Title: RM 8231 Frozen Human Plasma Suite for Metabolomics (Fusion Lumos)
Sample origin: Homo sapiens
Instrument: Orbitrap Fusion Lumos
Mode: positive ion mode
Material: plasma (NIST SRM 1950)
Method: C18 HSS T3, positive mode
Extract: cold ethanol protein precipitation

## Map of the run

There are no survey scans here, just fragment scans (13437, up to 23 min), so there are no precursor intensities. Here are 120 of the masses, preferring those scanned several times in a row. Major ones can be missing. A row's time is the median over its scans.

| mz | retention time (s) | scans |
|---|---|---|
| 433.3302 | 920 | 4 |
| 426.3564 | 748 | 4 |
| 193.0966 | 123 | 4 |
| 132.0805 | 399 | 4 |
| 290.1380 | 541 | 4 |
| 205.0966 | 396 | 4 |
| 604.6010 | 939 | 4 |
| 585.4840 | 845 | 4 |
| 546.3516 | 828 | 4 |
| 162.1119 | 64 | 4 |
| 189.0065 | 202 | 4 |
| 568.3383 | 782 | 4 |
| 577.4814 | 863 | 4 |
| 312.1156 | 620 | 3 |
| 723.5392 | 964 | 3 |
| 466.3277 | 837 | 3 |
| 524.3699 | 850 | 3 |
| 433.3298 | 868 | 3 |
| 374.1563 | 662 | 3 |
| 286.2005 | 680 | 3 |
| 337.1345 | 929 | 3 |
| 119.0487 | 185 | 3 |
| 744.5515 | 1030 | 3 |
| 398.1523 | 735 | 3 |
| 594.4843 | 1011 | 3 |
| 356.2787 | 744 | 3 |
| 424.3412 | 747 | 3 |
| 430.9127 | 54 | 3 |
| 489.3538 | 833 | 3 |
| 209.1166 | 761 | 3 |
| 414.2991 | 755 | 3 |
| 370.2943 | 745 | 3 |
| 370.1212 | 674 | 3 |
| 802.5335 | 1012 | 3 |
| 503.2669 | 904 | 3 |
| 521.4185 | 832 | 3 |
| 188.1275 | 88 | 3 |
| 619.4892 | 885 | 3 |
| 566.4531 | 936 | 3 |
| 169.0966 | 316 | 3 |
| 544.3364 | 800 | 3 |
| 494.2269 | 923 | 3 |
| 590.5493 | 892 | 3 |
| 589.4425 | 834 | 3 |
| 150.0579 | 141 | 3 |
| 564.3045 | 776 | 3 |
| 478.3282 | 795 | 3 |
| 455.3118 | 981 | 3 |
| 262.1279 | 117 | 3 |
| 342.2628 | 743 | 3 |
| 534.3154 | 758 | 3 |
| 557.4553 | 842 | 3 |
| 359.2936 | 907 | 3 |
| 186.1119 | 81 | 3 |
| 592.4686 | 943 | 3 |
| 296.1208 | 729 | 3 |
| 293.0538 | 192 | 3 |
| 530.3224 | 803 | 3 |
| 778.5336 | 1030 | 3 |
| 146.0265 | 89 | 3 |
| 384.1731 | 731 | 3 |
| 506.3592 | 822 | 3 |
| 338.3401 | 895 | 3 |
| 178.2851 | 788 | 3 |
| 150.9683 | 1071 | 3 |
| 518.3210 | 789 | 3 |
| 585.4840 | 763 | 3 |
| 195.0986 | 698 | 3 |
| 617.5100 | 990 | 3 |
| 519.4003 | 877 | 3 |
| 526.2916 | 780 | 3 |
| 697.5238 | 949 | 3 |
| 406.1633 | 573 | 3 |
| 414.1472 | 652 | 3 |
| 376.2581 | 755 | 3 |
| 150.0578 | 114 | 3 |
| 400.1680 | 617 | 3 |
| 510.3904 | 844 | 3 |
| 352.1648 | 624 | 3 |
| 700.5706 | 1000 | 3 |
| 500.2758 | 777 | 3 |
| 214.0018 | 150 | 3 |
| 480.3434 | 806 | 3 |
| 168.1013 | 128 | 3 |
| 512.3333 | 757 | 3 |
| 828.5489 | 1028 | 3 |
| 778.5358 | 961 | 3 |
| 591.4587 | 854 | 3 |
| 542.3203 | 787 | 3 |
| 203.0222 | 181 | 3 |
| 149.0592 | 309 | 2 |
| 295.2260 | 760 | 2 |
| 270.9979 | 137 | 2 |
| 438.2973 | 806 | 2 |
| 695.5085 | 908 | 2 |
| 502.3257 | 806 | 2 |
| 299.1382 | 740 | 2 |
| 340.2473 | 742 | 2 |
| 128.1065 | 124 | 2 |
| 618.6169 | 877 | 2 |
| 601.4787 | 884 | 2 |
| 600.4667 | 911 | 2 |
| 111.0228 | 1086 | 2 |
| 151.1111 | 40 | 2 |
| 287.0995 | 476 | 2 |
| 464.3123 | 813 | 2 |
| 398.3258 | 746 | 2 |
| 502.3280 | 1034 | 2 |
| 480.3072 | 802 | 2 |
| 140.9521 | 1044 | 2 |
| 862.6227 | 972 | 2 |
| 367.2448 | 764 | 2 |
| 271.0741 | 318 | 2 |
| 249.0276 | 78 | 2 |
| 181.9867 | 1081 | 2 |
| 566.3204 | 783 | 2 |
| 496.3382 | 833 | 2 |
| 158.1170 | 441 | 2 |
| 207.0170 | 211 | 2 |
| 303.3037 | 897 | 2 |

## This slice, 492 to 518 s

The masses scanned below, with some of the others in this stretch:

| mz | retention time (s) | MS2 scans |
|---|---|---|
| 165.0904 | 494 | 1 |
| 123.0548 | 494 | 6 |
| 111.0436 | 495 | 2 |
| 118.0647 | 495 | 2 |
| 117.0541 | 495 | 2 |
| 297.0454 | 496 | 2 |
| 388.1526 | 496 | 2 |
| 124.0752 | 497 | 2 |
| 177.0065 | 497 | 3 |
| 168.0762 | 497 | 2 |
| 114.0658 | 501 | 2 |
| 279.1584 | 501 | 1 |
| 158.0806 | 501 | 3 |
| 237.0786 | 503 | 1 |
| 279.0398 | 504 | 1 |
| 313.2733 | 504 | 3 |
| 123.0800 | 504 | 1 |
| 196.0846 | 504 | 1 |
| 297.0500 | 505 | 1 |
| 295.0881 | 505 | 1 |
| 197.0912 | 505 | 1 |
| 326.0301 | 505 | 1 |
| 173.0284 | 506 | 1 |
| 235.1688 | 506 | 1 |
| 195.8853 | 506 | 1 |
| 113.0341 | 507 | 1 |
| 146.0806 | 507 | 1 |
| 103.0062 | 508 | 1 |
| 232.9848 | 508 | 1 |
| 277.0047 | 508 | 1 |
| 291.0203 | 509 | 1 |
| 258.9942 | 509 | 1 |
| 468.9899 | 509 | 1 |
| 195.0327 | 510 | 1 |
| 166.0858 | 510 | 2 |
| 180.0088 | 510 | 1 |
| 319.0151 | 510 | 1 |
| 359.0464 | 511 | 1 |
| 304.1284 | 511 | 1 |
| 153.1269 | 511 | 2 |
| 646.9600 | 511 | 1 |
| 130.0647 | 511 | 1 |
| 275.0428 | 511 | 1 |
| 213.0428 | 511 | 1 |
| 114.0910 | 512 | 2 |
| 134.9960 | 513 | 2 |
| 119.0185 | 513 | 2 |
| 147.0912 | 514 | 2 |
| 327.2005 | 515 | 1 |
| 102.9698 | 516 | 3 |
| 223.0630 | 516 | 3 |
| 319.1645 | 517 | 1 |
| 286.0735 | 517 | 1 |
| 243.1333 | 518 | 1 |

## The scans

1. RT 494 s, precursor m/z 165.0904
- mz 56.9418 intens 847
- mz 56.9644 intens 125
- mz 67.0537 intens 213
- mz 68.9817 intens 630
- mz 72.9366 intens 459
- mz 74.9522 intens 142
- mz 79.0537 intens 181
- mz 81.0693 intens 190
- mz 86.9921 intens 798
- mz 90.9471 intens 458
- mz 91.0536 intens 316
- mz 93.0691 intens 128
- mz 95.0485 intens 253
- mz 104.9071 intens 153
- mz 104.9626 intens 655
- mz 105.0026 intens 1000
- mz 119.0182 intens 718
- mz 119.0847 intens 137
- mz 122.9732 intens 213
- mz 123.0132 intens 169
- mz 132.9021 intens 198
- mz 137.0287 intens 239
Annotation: Best ion formula, uncertain: C10H13O2+. Much of the strong signal is not assigned to this ion.

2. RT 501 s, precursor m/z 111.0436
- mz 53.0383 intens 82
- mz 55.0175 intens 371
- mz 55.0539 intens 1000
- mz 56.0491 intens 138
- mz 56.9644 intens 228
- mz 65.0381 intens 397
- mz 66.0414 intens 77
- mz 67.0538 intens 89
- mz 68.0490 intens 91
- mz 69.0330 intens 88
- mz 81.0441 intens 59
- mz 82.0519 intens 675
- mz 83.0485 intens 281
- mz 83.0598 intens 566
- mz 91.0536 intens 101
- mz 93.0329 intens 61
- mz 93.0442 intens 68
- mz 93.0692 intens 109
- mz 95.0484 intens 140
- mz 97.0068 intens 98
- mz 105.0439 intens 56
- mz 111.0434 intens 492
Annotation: Ion C6H7O2+, likely [M+H]+ of C6H6O2; structure open.
Assigned peaks: 53.0383 = C4H5+ | 55.0175 = C3H3O+ | 55.0539 = C4H7+ | 65.0381 = C5H5+ | 67.0538 = C5H7+ | 69.0330 = C4H5O+ | 83.0485 = C5H7O+ | 93.0329 = C6H5O+ | 111.0434 = C6H7O2+ precursor
Structure candidates for C6H6O2 [M+H]+, most likely first: 0.05 Hydroquinone, Oc1ccc(O)cc1 | 0.04 Resorcinol, Oc1cccc(O)c1 | 0.04 Catechol, Oc1ccccc1O | 0.87 something else

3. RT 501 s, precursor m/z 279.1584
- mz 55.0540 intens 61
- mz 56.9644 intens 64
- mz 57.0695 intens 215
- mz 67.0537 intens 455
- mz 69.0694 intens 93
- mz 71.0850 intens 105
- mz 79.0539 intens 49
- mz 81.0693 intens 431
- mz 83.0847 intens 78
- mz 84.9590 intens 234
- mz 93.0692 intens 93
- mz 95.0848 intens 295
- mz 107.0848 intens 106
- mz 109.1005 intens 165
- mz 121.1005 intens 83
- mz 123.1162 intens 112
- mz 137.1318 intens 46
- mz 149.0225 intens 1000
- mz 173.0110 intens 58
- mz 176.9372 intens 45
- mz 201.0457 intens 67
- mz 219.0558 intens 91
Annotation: Ion C16H23O4+, likely [M+H]+ of C16H22O4; structure open. Class: Benzene and substituted derivatives.
Assigned peaks: 55.0540 = C4H7+ | 57.0695 = C4H9+ | 67.0537 = C5H7+ | 69.0694 = C5H9+ | 71.0850 = C5H11+ | 79.0539 = C6H7+ | 81.0693 = C6H9+ | 83.0847 = C6H11+ | 93.0692 = C7H9+ | 95.0848 = C7H11+ | 107.0848 = C8H11+ | 109.1005 = C8H13+ | 121.1005 = C9H13+ | 123.1162 = C9H15+ | 137.1318 = C10H17+ | 149.0225 = C8H5O3+

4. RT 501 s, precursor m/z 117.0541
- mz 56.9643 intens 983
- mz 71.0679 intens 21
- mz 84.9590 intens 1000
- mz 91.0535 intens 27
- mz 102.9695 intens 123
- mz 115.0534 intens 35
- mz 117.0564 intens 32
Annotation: Best ion formula, uncertain: C5H9O3+. This spectrum alone may not be enough to confirm it. Much of the strong signal is not assigned to this ion.

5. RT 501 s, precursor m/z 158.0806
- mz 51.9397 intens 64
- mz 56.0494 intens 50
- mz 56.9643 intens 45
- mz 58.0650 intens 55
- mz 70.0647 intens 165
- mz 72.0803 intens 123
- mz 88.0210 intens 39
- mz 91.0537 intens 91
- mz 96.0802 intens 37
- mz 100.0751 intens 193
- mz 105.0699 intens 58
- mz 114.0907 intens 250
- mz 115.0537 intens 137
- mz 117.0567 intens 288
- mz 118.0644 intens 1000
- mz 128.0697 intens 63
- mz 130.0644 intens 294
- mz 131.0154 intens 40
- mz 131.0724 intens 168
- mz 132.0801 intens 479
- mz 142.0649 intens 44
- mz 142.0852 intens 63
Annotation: Composition C7H12NO3+; not identified further. A better scan would help confirm this. Much of the strong signal is not assigned to this ion.

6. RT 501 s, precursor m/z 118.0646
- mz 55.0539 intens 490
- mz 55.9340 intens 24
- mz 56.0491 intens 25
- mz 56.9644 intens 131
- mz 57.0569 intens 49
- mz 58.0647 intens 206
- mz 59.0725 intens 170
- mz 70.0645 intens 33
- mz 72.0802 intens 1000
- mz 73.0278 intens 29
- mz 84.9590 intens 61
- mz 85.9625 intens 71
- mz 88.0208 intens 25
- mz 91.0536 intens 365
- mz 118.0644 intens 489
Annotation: Best ion formula, uncertain: C8H8N+.

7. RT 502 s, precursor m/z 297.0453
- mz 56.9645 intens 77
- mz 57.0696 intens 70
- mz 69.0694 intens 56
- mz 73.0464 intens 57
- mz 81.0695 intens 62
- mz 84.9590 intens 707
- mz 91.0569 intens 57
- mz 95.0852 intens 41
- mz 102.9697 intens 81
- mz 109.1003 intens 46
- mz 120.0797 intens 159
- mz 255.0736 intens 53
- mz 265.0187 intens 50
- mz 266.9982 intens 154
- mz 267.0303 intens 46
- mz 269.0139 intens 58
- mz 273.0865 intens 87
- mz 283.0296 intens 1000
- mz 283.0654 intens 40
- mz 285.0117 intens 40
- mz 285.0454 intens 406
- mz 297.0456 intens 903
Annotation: Low-mass fragments fit 81.0695 C6H9+, 69.0694 C5H9+, 57.0696 C4H9+.

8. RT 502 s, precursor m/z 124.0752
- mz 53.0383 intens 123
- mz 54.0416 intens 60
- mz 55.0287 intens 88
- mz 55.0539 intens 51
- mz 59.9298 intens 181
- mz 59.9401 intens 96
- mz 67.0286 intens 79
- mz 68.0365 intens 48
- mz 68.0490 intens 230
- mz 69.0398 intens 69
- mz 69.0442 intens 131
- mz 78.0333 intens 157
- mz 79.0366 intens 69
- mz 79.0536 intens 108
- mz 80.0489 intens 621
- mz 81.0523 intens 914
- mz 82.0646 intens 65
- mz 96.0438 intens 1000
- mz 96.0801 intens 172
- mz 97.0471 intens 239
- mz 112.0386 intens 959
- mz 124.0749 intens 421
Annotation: Ion C7H10NO+, likely [M+H]+ of C7H9NO; structure open.

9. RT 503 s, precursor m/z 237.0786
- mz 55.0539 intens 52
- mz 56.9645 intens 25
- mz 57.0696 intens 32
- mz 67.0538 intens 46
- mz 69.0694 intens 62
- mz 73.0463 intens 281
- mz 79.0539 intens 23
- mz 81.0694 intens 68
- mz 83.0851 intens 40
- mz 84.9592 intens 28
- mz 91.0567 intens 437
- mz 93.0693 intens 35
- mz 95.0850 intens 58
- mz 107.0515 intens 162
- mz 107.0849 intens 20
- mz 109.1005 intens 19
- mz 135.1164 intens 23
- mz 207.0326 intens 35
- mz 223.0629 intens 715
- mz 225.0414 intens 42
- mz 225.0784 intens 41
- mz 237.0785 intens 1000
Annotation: Reads as siloxane background ion.

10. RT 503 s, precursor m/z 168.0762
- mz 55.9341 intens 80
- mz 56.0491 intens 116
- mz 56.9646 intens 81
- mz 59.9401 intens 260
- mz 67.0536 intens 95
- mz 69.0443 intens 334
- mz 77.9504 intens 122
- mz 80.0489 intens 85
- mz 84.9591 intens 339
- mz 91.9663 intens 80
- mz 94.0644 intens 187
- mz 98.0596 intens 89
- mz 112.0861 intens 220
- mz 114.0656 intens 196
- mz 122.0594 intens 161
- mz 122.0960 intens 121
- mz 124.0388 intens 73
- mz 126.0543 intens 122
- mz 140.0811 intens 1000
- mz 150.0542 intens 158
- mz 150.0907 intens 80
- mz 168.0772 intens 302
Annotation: Best ion formula, uncertain: C7H10N3O2+.
Assigned peaks: 56.0491 = C3H6N+ | 67.0536 = C5H7+ | 69.0443 = C3H5N2+ | 80.0489 = C5H6N+ | 94.0644 = C6H8N+ | 98.0596 = C5H8NO+ | 112.0861 = C5H10N3+ | 114.0656 = C4H8N3O+ | 124.0388 = C6H6NO2+ | 126.0543 = C6H8NO2+ | 140.0811 = C6H10N3O+ | 168.0772 = C7H10N3O2+ precursor

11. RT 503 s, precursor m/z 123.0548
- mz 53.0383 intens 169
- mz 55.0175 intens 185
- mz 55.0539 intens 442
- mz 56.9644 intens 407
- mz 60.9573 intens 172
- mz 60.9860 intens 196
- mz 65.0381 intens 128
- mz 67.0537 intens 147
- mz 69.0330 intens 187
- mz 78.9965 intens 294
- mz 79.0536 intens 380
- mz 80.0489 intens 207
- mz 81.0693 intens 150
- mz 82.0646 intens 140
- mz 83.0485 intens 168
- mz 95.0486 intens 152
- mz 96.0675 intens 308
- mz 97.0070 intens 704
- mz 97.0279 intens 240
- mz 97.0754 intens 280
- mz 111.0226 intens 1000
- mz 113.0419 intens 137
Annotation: Composition C6H7N2O+; not identified further. A better scan would help confirm this. Much of the strong signal is not assigned to this ion.

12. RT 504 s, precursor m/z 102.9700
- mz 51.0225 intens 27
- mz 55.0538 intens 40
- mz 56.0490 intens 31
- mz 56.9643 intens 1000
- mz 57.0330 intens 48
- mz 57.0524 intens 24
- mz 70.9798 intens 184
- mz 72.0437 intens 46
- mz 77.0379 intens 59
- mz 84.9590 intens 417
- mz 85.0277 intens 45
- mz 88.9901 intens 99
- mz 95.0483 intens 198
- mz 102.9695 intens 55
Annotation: Reads as calcium adduct ion (CaCH3O3+).

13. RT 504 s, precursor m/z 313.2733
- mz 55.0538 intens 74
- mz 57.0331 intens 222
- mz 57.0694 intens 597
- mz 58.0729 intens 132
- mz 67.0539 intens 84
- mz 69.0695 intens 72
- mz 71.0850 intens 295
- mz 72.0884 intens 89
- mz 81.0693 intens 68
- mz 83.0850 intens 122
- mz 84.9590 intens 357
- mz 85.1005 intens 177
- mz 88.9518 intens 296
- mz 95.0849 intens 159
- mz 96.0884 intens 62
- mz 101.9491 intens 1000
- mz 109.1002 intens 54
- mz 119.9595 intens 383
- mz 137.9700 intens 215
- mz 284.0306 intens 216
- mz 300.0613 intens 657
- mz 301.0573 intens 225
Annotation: Composition C19H37O3+; not identified further. Much of the strong signal is not assigned to this ion.

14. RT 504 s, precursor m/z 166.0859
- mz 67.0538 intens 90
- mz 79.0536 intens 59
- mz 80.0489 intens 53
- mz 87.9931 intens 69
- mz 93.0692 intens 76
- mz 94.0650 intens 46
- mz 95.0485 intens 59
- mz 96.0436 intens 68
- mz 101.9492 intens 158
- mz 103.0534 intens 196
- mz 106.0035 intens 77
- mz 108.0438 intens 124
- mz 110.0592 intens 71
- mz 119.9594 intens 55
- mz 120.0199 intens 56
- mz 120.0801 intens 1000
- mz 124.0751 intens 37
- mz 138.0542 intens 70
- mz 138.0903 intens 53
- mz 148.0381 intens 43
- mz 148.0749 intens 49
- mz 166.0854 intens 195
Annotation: Tentatively Phenylalanine, NC(Cc1ccccc1)C(=O)O (C9H11NO2, [M+H]+).
Assigned peaks: 67.0538 = C5H7+ | 79.0536 = C6H7+ | 80.0489 = C5H6N+ | 93.0692 = C7H9+ | 94.0650 = C6H8N+ | 95.0485 = C6H7O+ | 96.0436 = C5H6NO+ | 103.0534 = C8H7+ | 108.0438 = C6H6NO+ | 110.0592 = C6H8NO+ | 120.0801 = C8H10N+ | 138.0542 = C7H8NO2+ | 138.0903 = C8H12NO+ | 148.0749 = C9H10NO+ | 166.0854 = C9H12NO2+ precursor
Structure candidates for C9H11NO2 [M+H]+, most likely first: 0.58 Phenylalanine, NC(Cc1ccccc1)C(=O)O | 0.42 something else

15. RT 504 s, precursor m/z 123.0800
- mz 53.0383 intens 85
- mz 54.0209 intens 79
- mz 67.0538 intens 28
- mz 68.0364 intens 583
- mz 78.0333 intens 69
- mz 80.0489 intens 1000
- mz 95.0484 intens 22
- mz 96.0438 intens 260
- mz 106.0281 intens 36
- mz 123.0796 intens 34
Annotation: Best ion formula, uncertain: C8H11O+. Much of the strong signal is not assigned to this ion.

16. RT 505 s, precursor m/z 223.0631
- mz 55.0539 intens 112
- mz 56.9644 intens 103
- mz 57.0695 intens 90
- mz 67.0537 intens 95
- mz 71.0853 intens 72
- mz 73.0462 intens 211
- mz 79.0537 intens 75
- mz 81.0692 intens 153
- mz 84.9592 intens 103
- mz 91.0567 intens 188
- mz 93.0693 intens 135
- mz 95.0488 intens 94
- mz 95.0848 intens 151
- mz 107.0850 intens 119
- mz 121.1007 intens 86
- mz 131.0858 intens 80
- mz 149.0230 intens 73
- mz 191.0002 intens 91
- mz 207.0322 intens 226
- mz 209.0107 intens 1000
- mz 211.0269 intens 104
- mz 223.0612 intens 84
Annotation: Low-mass fragments fit 107.0850 C8H11+, 95.0848 C7H11+, 95.0488 C6H7O+, 93.0693 C7H9+, 81.0692 C6H9+, 79.0537 C6H7+, 71.0853 C5H11+, 67.0537 C5H7+, 57.0695 C4H9+, 55.0539 C4H7+.

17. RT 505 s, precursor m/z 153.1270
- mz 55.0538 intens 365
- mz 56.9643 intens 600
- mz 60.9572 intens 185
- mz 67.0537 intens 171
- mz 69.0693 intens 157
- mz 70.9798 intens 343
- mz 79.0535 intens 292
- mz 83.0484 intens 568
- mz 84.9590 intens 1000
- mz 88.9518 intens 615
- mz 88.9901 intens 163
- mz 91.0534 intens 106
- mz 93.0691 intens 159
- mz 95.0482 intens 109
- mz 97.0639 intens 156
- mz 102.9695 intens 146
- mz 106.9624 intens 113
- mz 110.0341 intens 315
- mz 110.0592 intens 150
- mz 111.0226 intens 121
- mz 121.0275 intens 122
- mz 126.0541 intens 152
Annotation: Ion C10H17O+, likely [M+H]+ of C10H16O; structure open. Much of the strong signal is not assigned to this ion.

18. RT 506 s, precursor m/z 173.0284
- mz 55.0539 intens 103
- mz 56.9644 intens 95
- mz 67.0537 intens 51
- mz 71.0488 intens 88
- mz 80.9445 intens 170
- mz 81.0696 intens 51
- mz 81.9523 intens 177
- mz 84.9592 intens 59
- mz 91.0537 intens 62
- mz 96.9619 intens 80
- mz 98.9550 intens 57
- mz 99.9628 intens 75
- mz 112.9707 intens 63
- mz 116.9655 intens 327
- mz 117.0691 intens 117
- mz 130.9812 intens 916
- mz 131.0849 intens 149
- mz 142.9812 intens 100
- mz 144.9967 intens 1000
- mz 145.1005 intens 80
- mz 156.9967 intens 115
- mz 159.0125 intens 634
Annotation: Reads as inorganic or metal-containing ion. A better scan would help confirm this.

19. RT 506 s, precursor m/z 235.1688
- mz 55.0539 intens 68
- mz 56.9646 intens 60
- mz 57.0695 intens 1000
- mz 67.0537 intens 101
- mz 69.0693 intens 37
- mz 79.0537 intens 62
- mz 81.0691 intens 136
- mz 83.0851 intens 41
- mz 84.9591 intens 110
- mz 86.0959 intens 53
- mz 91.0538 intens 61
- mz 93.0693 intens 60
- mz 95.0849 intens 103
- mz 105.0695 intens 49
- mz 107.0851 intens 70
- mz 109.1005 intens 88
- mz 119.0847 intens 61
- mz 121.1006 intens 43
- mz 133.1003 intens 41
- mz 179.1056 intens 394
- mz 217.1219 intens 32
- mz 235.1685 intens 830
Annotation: Tentatively 3,5-Ditert-butyl-4-hydroxybenzaldehyde, CC(C)(C)c1cc(C=O)cc(C(C)(C)C)c1O or a related isomer (C15H22O2, [M+H]+).
Assigned peaks: 55.0539 = C4H7+ | 57.0695 = C4H9+ | 67.0537 = C5H7+ | 79.0537 = C6H7+ | 81.0691 = C6H9+ | 83.0851 = C6H11+ | 91.0538 = C7H7+ | 93.0693 = C7H9+ | 95.0849 = C7H11+ | 105.0695 = C8H9+ | 107.0851 = C8H11+ | 109.1005 = C8H13+ | 119.0847 = C9H11+ | 121.1006 = C9H13+ | 133.1003 = C10H13+ | 179.1056 = C11H15O2+ | 235.1685 = C15H23O2+ precursor
Structure candidates for C15H22O2 [M+H]+, most likely first: 0.36 3,5-Ditert-butyl-4-hydroxybenzaldehyde, CC(C)(C)c1cc(C=O)cc(C(C)(C)C)c1O | 0.12 3,5-Di-tert-butylsalicylaldehyde, CC(C)(C)c1cc(C=O)c(O)c(C(C)(C)C)c1 | 0.52 something else

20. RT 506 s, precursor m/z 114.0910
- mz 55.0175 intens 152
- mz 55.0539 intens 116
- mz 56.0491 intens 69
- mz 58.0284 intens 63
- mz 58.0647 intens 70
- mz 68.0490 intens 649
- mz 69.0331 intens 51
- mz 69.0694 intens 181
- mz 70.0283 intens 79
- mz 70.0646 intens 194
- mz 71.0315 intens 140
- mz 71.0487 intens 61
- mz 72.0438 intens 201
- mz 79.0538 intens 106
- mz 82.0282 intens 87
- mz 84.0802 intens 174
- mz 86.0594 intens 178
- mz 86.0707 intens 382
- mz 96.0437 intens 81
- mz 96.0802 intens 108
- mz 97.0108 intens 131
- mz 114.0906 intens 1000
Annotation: Ion C6H12NO+, likely [M+H]+ of C6H11NO; structure open.
Assigned peaks: 55.0175 = C3H3O+ | 55.0539 = C4H7+ | 56.0491 = C3H6N+ | 58.0284 = C2H4NO+ | 58.0647 = C3H8N+ | 68.0490 = C4H6N+ | 69.0331 = C4H5O+ | 69.0694 = C5H9+ | 70.0283 = C3H4NO+ | 70.0646 = C4H8N+ | 71.0487 = C4H7O+ | 72.0438 = C3H6NO+ | 79.0538 = C6H7+ | 84.0802 = C5H10N+ | 86.0594 = C4H8NO+ | 96.0802 = C6H10N+ | 114.0906 = C6H12NO+ precursor
Structure candidates for C6H11NO [M+H]+, most likely first: 0.33 Caprolactam, OC1=NCCCCC1 | 0.05 2-imino-4-methylpentanal, CC(C)CC(=N)C=O | 0.05 2-iminohexanal, CCCCC(=N)C=O | 0.57 something else

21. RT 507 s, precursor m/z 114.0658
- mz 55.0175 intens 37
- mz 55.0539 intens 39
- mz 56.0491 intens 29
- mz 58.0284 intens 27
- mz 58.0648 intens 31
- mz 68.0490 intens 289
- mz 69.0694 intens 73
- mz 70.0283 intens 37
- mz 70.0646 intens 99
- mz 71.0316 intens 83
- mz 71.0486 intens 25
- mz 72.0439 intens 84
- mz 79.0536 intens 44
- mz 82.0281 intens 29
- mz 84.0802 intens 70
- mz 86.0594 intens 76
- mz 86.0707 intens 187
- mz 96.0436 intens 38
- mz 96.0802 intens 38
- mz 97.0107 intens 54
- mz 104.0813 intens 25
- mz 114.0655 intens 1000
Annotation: Ion C4H8N3O+, likely [M+H]+ of C4H7N3O; structure open.

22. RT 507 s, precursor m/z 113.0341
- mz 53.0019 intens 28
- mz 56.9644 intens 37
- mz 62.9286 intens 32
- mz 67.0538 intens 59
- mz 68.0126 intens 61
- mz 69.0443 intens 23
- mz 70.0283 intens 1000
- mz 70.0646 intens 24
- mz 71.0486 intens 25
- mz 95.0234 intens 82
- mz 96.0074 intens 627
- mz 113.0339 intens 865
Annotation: Tentatively Uracil, O=c1cc[nH]c(=O)[nH]1 (C4H4N2O2, [M+H]+). Class: Diazines.
Assigned peaks: 68.0126 = C3H2NO+ | 70.0283 = C3H4NO+ | 95.0234 = C4H3N2O+ | 96.0074 = C4H2NO2+ | 113.0339 = C4H5N2O2+ precursor
Structure candidates for C4H4N2O2 [M+H]+, most likely first: 0.61 Uracil, O=c1cc[nH]c(=O)[nH]1 | 0.39 something else

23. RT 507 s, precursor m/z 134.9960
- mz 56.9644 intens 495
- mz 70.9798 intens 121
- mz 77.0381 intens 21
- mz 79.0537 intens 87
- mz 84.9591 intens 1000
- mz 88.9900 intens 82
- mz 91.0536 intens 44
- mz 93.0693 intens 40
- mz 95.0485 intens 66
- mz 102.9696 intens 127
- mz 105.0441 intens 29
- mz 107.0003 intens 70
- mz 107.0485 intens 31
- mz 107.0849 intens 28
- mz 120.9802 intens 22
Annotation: Reads as calcium adduct ion (CaC2H7O4+).

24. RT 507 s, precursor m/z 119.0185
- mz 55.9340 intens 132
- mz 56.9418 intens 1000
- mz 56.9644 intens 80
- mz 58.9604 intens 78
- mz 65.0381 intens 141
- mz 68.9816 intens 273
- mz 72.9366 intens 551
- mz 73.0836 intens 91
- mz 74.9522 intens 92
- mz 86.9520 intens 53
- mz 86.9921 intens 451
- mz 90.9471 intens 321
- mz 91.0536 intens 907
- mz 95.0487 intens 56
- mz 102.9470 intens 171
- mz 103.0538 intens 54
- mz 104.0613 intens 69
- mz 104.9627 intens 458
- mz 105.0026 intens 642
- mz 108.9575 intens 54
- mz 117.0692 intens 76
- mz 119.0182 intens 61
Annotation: Reads as inorganic or metal-containing ion.

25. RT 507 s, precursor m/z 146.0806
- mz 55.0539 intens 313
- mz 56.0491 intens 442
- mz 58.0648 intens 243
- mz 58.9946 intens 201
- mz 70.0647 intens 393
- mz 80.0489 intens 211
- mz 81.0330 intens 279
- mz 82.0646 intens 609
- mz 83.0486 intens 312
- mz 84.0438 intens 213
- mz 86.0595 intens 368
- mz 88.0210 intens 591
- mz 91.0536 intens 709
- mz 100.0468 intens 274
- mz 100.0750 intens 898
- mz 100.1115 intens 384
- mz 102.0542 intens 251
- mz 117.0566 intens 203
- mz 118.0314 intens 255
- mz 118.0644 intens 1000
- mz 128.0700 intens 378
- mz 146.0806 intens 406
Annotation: Best ion formula, uncertain: C6H12NO3+.
Assigned peaks: 55.0539 = C4H7+ | 56.0491 = C3H6N+ | 58.0648 = C3H8N+ | 70.0647 = C4H8N+ | 80.0489 = C5H6N+ | 81.0330 = C5H5O+ | 82.0646 = C5H8N+ | 83.0486 = C5H7O+ | 84.0438 = C4H6NO+ | 86.0595 = C4H8NO+ | 100.0750 = C5H10NO+ | 102.0542 = C4H8NO2+ | 128.0700 = C6H10NO2+ | 146.0806 = C6H12NO3+ precursor

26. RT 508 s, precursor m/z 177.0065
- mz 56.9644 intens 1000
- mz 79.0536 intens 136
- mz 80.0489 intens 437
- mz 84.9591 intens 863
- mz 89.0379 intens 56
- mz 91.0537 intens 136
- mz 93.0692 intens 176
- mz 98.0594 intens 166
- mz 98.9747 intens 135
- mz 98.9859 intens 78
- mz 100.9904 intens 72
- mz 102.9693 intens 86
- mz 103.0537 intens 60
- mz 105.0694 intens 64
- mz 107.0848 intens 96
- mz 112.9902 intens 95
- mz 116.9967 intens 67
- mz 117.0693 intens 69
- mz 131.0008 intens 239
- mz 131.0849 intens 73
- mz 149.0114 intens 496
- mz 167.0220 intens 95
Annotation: Reads as calcium adduct ion (CaC4H9O5+).

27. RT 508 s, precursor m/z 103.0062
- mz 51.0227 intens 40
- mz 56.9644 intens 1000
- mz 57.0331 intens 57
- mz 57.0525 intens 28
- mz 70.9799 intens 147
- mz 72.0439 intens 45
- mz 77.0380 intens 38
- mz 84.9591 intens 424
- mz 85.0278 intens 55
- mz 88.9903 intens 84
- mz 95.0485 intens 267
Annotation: Reads as inorganic or metal-containing ion.

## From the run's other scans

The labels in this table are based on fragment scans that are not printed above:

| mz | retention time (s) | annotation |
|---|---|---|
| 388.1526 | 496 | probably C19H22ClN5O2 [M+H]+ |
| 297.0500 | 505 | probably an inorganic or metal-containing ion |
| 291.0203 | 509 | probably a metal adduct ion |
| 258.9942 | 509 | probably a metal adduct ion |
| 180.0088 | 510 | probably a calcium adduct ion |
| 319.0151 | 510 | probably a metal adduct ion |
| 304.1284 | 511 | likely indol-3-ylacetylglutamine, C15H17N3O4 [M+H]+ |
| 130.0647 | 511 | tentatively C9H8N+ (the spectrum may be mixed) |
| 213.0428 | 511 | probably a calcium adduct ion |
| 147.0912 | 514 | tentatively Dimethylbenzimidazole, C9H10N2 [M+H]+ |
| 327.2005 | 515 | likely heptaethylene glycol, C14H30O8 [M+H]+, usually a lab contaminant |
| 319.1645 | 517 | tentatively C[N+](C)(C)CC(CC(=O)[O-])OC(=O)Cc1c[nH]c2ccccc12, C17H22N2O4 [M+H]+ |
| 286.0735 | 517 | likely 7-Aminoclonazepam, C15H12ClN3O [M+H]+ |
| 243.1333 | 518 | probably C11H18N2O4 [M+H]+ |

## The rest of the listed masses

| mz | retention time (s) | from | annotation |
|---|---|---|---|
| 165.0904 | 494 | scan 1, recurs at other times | tentatively C10H13O2+ (the spectrum may be mixed) (perhaps background, or a peak's tail) |
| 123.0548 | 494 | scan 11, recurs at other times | probably C6H7N2O+ (the spectrum may be mixed) (perhaps background, or a peak's tail) |
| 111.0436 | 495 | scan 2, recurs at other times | probably C6H6O2 [M+H]+ (perhaps background, or a peak's tail) |
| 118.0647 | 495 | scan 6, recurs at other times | tentatively C8H8N+ (perhaps background, or a peak's tail) |
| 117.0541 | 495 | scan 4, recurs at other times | tentatively C5H9O3+ (the spectrum may be mixed) (perhaps background, or a peak's tail) |
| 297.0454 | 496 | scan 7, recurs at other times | unlabelled (perhaps background, or a peak's tail) |
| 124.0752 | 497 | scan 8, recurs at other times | probably C7H9NO [M+H]+ (perhaps background, or a peak's tail) |
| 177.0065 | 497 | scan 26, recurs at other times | probably a calcium adduct ion (perhaps background, or a peak's tail) |
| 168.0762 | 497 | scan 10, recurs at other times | tentatively C7H10N3O2+ (perhaps background, or a peak's tail) |
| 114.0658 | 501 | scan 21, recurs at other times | probably C4H7N3O [M+H]+ (perhaps background, or a peak's tail) |
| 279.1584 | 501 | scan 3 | probably C16H22O4 [M+H]+ |
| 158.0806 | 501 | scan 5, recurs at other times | probably C7H12NO3+ (the spectrum may be mixed) (perhaps background, or a peak's tail) |
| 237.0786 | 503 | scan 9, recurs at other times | probably a siloxane background ion (perhaps background, or a peak's tail) |
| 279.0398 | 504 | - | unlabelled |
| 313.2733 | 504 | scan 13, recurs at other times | probably C19H37O3+ (the spectrum may be mixed) (perhaps background, or a peak's tail) |
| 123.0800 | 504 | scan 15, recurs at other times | tentatively C8H11O+ (the spectrum may be mixed) (perhaps background, or a peak's tail) |
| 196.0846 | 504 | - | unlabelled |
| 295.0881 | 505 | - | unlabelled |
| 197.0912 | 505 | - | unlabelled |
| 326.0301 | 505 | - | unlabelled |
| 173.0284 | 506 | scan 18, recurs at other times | probably an inorganic or metal-containing ion (perhaps background, or a peak's tail) |
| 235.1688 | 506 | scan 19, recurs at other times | tentatively 3,5-Ditert-butyl-4-hydroxybenzaldehyde or an isomer, C15H22O2 [M+H]+, usually a lab contaminant (perhaps background, or a peak's tail) |
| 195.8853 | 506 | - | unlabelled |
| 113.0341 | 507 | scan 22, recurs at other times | tentatively Uracil, C4H4N2O2 [M+H]+ (perhaps background, or a peak's tail) |
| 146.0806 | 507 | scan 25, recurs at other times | tentatively C6H12NO3+ (perhaps background, or a peak's tail) |
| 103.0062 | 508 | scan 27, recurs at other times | probably an inorganic or metal-containing ion (perhaps background, or a peak's tail) |
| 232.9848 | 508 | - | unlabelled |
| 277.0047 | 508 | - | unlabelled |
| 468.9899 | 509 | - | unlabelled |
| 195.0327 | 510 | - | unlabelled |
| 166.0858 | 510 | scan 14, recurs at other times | tentatively Phenylalanine, C9H11NO2 [M+H]+ (perhaps background, or a peak's tail) |
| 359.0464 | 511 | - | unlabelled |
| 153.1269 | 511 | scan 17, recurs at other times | probably C10H16O [M+H]+ (the spectrum may be mixed) (perhaps background, or a peak's tail) |
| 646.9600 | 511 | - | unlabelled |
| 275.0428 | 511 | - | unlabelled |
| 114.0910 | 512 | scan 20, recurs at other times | probably C6H11NO [M+H]+ (perhaps background, or a peak's tail) |
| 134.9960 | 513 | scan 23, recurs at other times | probably a calcium adduct ion (perhaps background, or a peak's tail) |
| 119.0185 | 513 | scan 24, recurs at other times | probably an inorganic or metal-containing ion (perhaps background, or a peak's tail) |
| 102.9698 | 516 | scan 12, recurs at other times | probably a calcium adduct ion (perhaps background, or a peak's tail) |
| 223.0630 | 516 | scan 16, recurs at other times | unlabelled (perhaps background, or a peak's tail) |